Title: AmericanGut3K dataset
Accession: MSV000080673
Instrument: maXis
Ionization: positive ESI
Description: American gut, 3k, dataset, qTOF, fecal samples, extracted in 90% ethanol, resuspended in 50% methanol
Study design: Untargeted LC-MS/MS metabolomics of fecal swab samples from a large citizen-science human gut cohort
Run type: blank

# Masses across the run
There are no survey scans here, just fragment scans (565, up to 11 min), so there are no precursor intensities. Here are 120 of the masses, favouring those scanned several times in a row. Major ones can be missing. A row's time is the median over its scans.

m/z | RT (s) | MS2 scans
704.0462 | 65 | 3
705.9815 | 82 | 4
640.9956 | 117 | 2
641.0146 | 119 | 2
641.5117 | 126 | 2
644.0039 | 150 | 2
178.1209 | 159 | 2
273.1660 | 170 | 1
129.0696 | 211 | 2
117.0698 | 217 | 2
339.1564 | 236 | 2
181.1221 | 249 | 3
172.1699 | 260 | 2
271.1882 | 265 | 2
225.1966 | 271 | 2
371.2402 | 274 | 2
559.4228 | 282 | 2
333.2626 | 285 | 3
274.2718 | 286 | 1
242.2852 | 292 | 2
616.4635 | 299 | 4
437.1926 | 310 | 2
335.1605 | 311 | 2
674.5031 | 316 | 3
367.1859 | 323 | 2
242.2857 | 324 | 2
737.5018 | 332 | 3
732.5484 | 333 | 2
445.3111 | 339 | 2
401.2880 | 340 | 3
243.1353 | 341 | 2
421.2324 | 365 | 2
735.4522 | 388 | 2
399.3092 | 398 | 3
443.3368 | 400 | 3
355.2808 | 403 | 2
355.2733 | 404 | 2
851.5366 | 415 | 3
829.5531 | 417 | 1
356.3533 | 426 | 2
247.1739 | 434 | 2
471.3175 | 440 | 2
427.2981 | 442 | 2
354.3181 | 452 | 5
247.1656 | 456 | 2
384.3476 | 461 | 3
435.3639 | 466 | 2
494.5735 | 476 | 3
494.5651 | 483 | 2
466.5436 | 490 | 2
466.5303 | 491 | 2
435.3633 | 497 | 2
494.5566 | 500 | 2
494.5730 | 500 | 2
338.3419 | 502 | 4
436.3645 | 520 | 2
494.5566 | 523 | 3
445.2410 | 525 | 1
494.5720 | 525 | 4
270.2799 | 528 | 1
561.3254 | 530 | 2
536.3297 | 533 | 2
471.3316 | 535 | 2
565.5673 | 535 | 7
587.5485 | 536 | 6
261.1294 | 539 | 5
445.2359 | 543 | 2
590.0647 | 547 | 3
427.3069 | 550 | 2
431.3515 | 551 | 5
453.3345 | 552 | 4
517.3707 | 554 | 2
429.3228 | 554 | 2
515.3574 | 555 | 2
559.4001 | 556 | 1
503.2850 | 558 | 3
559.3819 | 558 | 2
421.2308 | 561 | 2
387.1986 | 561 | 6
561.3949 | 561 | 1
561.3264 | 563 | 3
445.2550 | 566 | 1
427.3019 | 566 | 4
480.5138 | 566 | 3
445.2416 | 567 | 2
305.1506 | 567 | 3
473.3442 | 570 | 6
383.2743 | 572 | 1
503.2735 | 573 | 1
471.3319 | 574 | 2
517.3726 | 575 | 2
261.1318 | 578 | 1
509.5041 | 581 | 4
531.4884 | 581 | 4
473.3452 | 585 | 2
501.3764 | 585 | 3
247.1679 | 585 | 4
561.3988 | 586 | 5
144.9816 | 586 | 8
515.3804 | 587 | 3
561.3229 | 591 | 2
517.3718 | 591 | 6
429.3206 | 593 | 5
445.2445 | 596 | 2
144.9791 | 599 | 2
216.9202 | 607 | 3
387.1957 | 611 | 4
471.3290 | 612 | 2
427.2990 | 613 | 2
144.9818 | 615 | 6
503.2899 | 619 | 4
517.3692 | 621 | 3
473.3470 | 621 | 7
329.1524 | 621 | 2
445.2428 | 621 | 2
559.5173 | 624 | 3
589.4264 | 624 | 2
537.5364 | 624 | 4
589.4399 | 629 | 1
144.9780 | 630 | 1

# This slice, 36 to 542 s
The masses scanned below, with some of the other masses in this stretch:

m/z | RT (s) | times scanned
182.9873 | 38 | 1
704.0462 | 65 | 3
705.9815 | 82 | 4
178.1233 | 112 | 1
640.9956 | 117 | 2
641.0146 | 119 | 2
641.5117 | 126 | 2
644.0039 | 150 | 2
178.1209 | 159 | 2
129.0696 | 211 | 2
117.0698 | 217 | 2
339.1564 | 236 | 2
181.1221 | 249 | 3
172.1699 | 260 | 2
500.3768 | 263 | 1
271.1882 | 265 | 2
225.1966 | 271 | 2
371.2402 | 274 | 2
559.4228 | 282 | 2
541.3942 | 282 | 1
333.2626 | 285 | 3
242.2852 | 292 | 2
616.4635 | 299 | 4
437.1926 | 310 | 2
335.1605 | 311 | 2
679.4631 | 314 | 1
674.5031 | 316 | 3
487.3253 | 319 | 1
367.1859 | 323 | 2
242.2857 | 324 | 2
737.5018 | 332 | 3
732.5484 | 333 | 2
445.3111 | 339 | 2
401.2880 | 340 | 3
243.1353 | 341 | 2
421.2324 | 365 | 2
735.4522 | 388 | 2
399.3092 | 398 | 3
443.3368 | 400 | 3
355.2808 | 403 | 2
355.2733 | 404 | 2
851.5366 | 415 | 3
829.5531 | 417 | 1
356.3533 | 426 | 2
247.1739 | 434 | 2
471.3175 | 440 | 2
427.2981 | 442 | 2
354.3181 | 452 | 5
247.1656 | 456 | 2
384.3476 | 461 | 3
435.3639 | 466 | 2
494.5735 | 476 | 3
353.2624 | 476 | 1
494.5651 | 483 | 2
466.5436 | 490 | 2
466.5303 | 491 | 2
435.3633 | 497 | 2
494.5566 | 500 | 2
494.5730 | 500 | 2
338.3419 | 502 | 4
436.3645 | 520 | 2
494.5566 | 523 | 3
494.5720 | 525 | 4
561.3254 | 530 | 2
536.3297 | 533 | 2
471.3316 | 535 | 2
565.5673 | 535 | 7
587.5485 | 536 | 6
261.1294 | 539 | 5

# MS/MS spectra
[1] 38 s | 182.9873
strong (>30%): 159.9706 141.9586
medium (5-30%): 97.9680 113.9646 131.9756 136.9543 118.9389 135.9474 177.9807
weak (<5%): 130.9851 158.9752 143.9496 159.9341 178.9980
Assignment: Reads as inorganic or metal-containing ion. Confidence 0.80.

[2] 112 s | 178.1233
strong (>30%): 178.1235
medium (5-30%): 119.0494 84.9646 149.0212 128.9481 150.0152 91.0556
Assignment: Tentative composition C11H16NO+. A better scan would help confirm this.

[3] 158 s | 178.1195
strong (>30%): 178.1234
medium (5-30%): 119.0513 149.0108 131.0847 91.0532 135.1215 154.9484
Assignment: No confident formula. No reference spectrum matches.

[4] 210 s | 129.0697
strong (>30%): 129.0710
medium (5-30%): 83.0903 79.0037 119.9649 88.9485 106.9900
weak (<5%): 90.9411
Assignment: Tentative composition C10H9+.

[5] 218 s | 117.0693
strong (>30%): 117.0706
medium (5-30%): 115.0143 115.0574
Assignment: The ion is C9H9+. A better scan would help confirm this.

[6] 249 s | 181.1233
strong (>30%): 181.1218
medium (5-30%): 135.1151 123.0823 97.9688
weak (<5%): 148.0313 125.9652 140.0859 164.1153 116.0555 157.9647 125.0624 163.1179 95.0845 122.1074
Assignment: The ion is C11H17O2+. A better scan would help confirm this.

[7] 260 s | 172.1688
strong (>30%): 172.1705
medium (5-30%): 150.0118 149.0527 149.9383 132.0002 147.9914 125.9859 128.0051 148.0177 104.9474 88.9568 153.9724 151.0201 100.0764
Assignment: Tentative composition C10H22NO+. A better scan would help confirm this.

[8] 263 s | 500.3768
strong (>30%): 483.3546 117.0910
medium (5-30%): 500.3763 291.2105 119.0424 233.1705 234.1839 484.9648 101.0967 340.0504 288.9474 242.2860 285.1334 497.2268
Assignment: Likely PPG (8), CC(O)COC(C)COC(C)COC(C)COC(C)COC(C)COC(C)COC(C)CO or a close isomer (C24H50O9, [M+NH4]+). Confidence 0.83. Class: Organooxygen compounds. A better scan would help confirm this.
Peak assignments:
101.0967 C6H13O+
117.0910 C6H13O2+
234.1839 C15H24NO+
483.3546 C24H51O9+ loss of NH3
500.3763 precursor
Chance of each structure for C24H50O9 [M+NH4]+:
PPG (8), CC(O)COC(C)COC(C)COC(C)COC(C)COC(C)COC(C)COC(C)CO: 0.37
CC(O)COC(C)COC(C)COC(C)COCC(C)OCC(C)OCC(C)OCC(C)O: 0.06
OCCCOCCCOCCCOCCCOCCCOCCCOCCCOCCCO: 0.03
not listed: 0.54

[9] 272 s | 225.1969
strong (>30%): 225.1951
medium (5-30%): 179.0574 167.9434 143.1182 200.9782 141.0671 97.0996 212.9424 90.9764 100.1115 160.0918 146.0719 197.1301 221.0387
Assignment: Tentative composition C13H25N2O+. A better scan would help confirm this.

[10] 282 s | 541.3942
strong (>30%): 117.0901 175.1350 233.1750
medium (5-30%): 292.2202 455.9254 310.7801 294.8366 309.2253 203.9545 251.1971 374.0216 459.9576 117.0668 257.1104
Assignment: [M+H]+ of C27H56O10, probably PPG (9), CC(O)COC(C)COC(C)COC(C)COC(C)COC(C)COC(C)COC(C)COC(C)CO.

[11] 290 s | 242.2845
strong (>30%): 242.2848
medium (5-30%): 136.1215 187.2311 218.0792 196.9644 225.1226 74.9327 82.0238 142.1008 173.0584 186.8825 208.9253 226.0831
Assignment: Tentative composition C16H36N+.

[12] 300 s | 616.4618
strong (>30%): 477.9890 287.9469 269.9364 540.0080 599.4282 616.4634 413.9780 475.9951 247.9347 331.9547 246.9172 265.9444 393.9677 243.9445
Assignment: Tentative composition C30H66NO11+. A better scan would help confirm this. Much of the strong signal is not assigned to this ion.

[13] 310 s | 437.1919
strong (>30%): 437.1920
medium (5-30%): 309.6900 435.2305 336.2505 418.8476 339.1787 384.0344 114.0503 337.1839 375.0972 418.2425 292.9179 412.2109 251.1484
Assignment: Tentative composition C24H30NaO6+. A better scan would help confirm this.

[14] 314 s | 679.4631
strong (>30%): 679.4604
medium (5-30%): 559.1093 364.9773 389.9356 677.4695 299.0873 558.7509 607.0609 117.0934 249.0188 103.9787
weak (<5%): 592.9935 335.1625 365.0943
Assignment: Tentative composition C33H68NaO12+. Another ion of the same compound would help confirm this.

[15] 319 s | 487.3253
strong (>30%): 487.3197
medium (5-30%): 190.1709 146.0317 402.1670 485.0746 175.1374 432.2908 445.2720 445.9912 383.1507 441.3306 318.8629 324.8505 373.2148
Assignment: Tentative composition C24H48NaO8+. Another ion of the same compound would help confirm this.

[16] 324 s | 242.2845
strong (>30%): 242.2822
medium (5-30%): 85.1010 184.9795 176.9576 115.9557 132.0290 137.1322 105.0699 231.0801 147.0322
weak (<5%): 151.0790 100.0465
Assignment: The ion is C16H36N+.

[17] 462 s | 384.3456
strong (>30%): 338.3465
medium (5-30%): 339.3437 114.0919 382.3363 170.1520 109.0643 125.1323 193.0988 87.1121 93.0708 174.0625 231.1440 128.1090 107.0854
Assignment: The ion is C23H46NO3+. A better scan would help confirm this. Much of the strong signal is not assigned to this ion.

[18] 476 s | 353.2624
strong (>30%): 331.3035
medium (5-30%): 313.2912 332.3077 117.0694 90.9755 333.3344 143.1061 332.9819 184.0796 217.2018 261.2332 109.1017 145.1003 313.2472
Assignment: Small ions: 145.1003 C11H13+, 117.0694 C9H9+, 109.1017 C8H13+. No confident formula. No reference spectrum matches.

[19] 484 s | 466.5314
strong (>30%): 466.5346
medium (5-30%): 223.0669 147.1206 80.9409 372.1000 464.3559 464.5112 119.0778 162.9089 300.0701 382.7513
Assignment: Tentative composition C32H68N+. A better scan would help confirm this.

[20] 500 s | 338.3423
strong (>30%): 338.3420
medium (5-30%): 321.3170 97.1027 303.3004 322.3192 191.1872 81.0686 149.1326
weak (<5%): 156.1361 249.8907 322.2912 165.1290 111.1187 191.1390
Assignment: The ion is C22H44NO+. A better scan would help confirm this.

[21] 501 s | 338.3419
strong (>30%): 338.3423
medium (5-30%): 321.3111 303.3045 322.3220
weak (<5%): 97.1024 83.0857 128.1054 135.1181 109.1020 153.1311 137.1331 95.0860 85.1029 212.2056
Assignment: The ion is C22H44NO+. A better scan would help confirm this.

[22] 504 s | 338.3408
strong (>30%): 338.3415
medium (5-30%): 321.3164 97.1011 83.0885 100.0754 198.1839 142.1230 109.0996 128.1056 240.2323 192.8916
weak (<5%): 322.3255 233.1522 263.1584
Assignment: Tentatively the lipid FA 22:1 amide (C22H43NO, [M+H]+).

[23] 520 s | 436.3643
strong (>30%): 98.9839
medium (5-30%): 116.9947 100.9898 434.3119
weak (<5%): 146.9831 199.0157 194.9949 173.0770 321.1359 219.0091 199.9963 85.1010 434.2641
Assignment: C24H52O4P+; most likely C24H51O4P as [M+H]+. No structure assigned. What was isolated is the M+1 isotope of that ion. Confidence 0.79.

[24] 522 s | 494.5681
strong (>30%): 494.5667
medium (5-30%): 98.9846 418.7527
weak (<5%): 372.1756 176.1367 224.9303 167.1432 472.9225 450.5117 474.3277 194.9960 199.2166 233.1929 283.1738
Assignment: Tentative composition C34H72N+. A better scan would help confirm this.

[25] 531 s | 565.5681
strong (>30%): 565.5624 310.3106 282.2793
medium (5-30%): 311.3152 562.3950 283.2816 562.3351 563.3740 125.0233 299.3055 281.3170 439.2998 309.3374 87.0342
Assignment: Likely N-[2-(hexadecanoylamino)ethyl]octadecanamide, CCCCCCCCCCCCCCCCCC(=O)NCCNC(=O)CCCCCCCCCCCCCCC or a close isomer (C36H72N2O2, [M+H]+). Confidence 0.73. Class: Fatty Acyls. A better scan would help confirm this.
Peak assignments:
282.2793 C18H36NO+
299.3055 C18H39N2O+
310.3106 C20H40NO+
565.5624 precursor

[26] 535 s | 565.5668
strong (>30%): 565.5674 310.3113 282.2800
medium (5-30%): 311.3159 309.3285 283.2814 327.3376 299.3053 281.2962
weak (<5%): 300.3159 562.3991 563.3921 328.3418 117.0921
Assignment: Likely N-[2-(hexadecanoylamino)ethyl]octadecanamide, CCCCCCCCCCCCCCCCCC(=O)NCCNC(=O)CCCCCCCCCCCCCCC or a close isomer (C36H72N2O2, [M+H]+). Confidence 0.72.
Peak assignments:
281.2962 C18H37N2+
282.2800 C18H36NO+
299.3053 C18H39N2O+
310.3113 C20H40NO+
327.3376 C20H43N2O+
565.5674 precursor

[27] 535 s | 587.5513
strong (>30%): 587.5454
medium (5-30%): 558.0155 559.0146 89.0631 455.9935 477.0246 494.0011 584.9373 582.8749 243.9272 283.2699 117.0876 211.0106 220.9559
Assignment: Elutes with scan 25, and together they fit one molecule, C36H72N2O2, as [M+H]+ there and [M+Na]+ here. The ion is then C36H72N2NaO2+.

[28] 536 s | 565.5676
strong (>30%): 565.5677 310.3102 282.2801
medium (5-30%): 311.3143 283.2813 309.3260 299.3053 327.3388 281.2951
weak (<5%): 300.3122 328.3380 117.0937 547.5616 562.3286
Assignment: Likely N-[2-(hexadecanoylamino)ethyl]octadecanamide, CCCCCCCCCCCCCCCCCC(=O)NCCNC(=O)CCCCCCCCCCCCCCC or a close isomer (C36H72N2O2, [M+H]+). Confidence 0.73. Class: Fatty Acyls.
Peak assignments:
281.2951 C18H37N2+
282.2801 C18H36NO+
299.3053 C18H39N2O+
309.3260 C20H41N2+
310.3102 C20H40NO+
565.5677 precursor

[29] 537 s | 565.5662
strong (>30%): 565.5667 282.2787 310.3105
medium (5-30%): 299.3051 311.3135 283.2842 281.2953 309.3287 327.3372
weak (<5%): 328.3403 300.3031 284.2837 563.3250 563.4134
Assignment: Likely N-[2-(hexadecanoylamino)ethyl]octadecanamide, CCCCCCCCCCCCCCCCCC(=O)NCCNC(=O)CCCCCCCCCCCCCCC or a close isomer (C36H72N2O2, [M+H]+). Confidence 0.73. Class: Fatty Acyls.
Peak assignments:
281.2953 C18H37N2+
282.2787 C18H36NO+
299.3051 C18H39N2O+
310.3105 C20H40NO+
327.3372 C20H43N2O+
565.5667 precursor

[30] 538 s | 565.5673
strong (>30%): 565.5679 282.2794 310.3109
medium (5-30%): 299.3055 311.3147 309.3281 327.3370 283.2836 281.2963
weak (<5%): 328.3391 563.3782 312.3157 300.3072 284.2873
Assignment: Likely N-[2-(hexadecanoylamino)ethyl]octadecanamide, CCCCCCCCCCCCCCCCCC(=O)NCCNC(=O)CCCCCCCCCCCCCCC or a close isomer (C36H72N2O2, [M+H]+). Confidence 0.73. Class: Fatty Acyls.
Peak assignments:
281.2963 C18H37N2+
282.2794 C18H36NO+
299.3055 C18H39N2O+
310.3109 C20H40NO+
327.3370 C20H43N2O+
565.5679 precursor

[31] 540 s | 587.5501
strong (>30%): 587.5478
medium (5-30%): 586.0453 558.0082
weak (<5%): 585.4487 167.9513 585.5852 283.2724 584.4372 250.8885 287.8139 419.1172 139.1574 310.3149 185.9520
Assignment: Elutes with scan 25, and the two masses fit one molecule, C36H72N2O2, as [M+H]+ there and [M+Na]+ here. The ion is then C36H72N2NaO2+.

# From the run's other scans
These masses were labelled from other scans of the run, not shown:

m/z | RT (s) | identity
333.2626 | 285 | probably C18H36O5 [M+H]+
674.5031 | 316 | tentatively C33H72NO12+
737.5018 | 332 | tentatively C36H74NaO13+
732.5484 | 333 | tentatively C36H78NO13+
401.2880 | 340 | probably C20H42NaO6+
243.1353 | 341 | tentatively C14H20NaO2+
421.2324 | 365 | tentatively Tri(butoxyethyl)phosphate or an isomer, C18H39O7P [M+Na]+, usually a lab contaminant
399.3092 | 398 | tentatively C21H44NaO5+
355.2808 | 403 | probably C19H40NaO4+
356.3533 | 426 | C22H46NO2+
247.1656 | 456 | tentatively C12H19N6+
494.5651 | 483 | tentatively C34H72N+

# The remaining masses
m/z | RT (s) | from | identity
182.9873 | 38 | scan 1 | probably an inorganic or metal-containing ion
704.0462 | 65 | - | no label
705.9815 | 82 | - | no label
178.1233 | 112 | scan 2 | tentatively C11H16NO+
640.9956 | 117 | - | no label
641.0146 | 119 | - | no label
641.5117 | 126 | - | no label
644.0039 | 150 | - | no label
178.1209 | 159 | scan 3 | no label
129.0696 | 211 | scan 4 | tentatively C10H9+
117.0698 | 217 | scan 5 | probably C9H9+
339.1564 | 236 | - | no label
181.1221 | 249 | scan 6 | probably C11H17O2+
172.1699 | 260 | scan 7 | tentatively C10H22NO+
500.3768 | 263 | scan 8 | likely PPG (8) or an isomer, C24H50O9 [M+NH4]+, usually a lab contaminant
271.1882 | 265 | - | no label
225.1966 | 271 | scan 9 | tentatively C13H25N2O+
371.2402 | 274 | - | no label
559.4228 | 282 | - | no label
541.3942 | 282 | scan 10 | likely PPG (9), C27H56O10 [M+H]+, usually a lab contaminant
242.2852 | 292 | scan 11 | tentatively C16H36N+
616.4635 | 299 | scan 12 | tentatively C30H66NO11+ (the spectrum may be mixed)
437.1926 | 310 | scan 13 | tentatively C24H30NaO6+
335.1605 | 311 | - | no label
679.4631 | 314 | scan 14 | tentatively C33H68NaO12+
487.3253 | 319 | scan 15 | tentatively C24H48NaO8+
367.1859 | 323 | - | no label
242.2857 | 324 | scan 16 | probably C16H36N+
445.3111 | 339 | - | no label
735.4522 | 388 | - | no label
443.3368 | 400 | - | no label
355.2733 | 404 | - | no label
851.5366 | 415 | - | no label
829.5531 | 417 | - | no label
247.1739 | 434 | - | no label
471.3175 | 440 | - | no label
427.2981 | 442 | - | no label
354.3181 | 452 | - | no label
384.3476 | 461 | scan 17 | probably C23H46NO3+ (the spectrum may be mixed)
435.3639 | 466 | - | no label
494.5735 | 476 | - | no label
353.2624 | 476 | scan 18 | no label
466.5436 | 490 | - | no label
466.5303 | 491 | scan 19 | tentatively C32H68N+
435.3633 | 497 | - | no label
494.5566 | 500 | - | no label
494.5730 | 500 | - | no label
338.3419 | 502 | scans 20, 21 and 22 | tentatively FA 22:1 amide, C22H43NO [M+H]+, usually a lab contaminant
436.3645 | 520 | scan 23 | perhaps an isotope peak of C24H52O4P+
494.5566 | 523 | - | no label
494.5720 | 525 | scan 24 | tentatively C34H72N+
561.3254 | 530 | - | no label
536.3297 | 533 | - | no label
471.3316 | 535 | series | probably an ethoxylated polymer, one of a series 44.026 Da apart in neutral mass
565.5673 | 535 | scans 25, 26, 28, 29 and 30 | likely N-[2-(hexadecanoylamino)ethyl]octadecanamide or an isomer, C36H72N2O2 [M+H]+, usually a lab contaminant
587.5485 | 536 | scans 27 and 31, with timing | probably [M+Na]+ of the molecule that gives 565.5673 (likely N-[2-(hexadecanoylamino)ethyl]octadecanamide or an isomer), usually a lab contaminant
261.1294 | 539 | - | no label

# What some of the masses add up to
- At 535 s, 2 masses probably come from one molecule, likely N-[2-(hexadecanoylamino)ethyl]octadecanamide or an isomer (C36H72N2O2), usually a lab contaminant: 565.5673 [M+H]+ and 587.5485 [M+Na]+.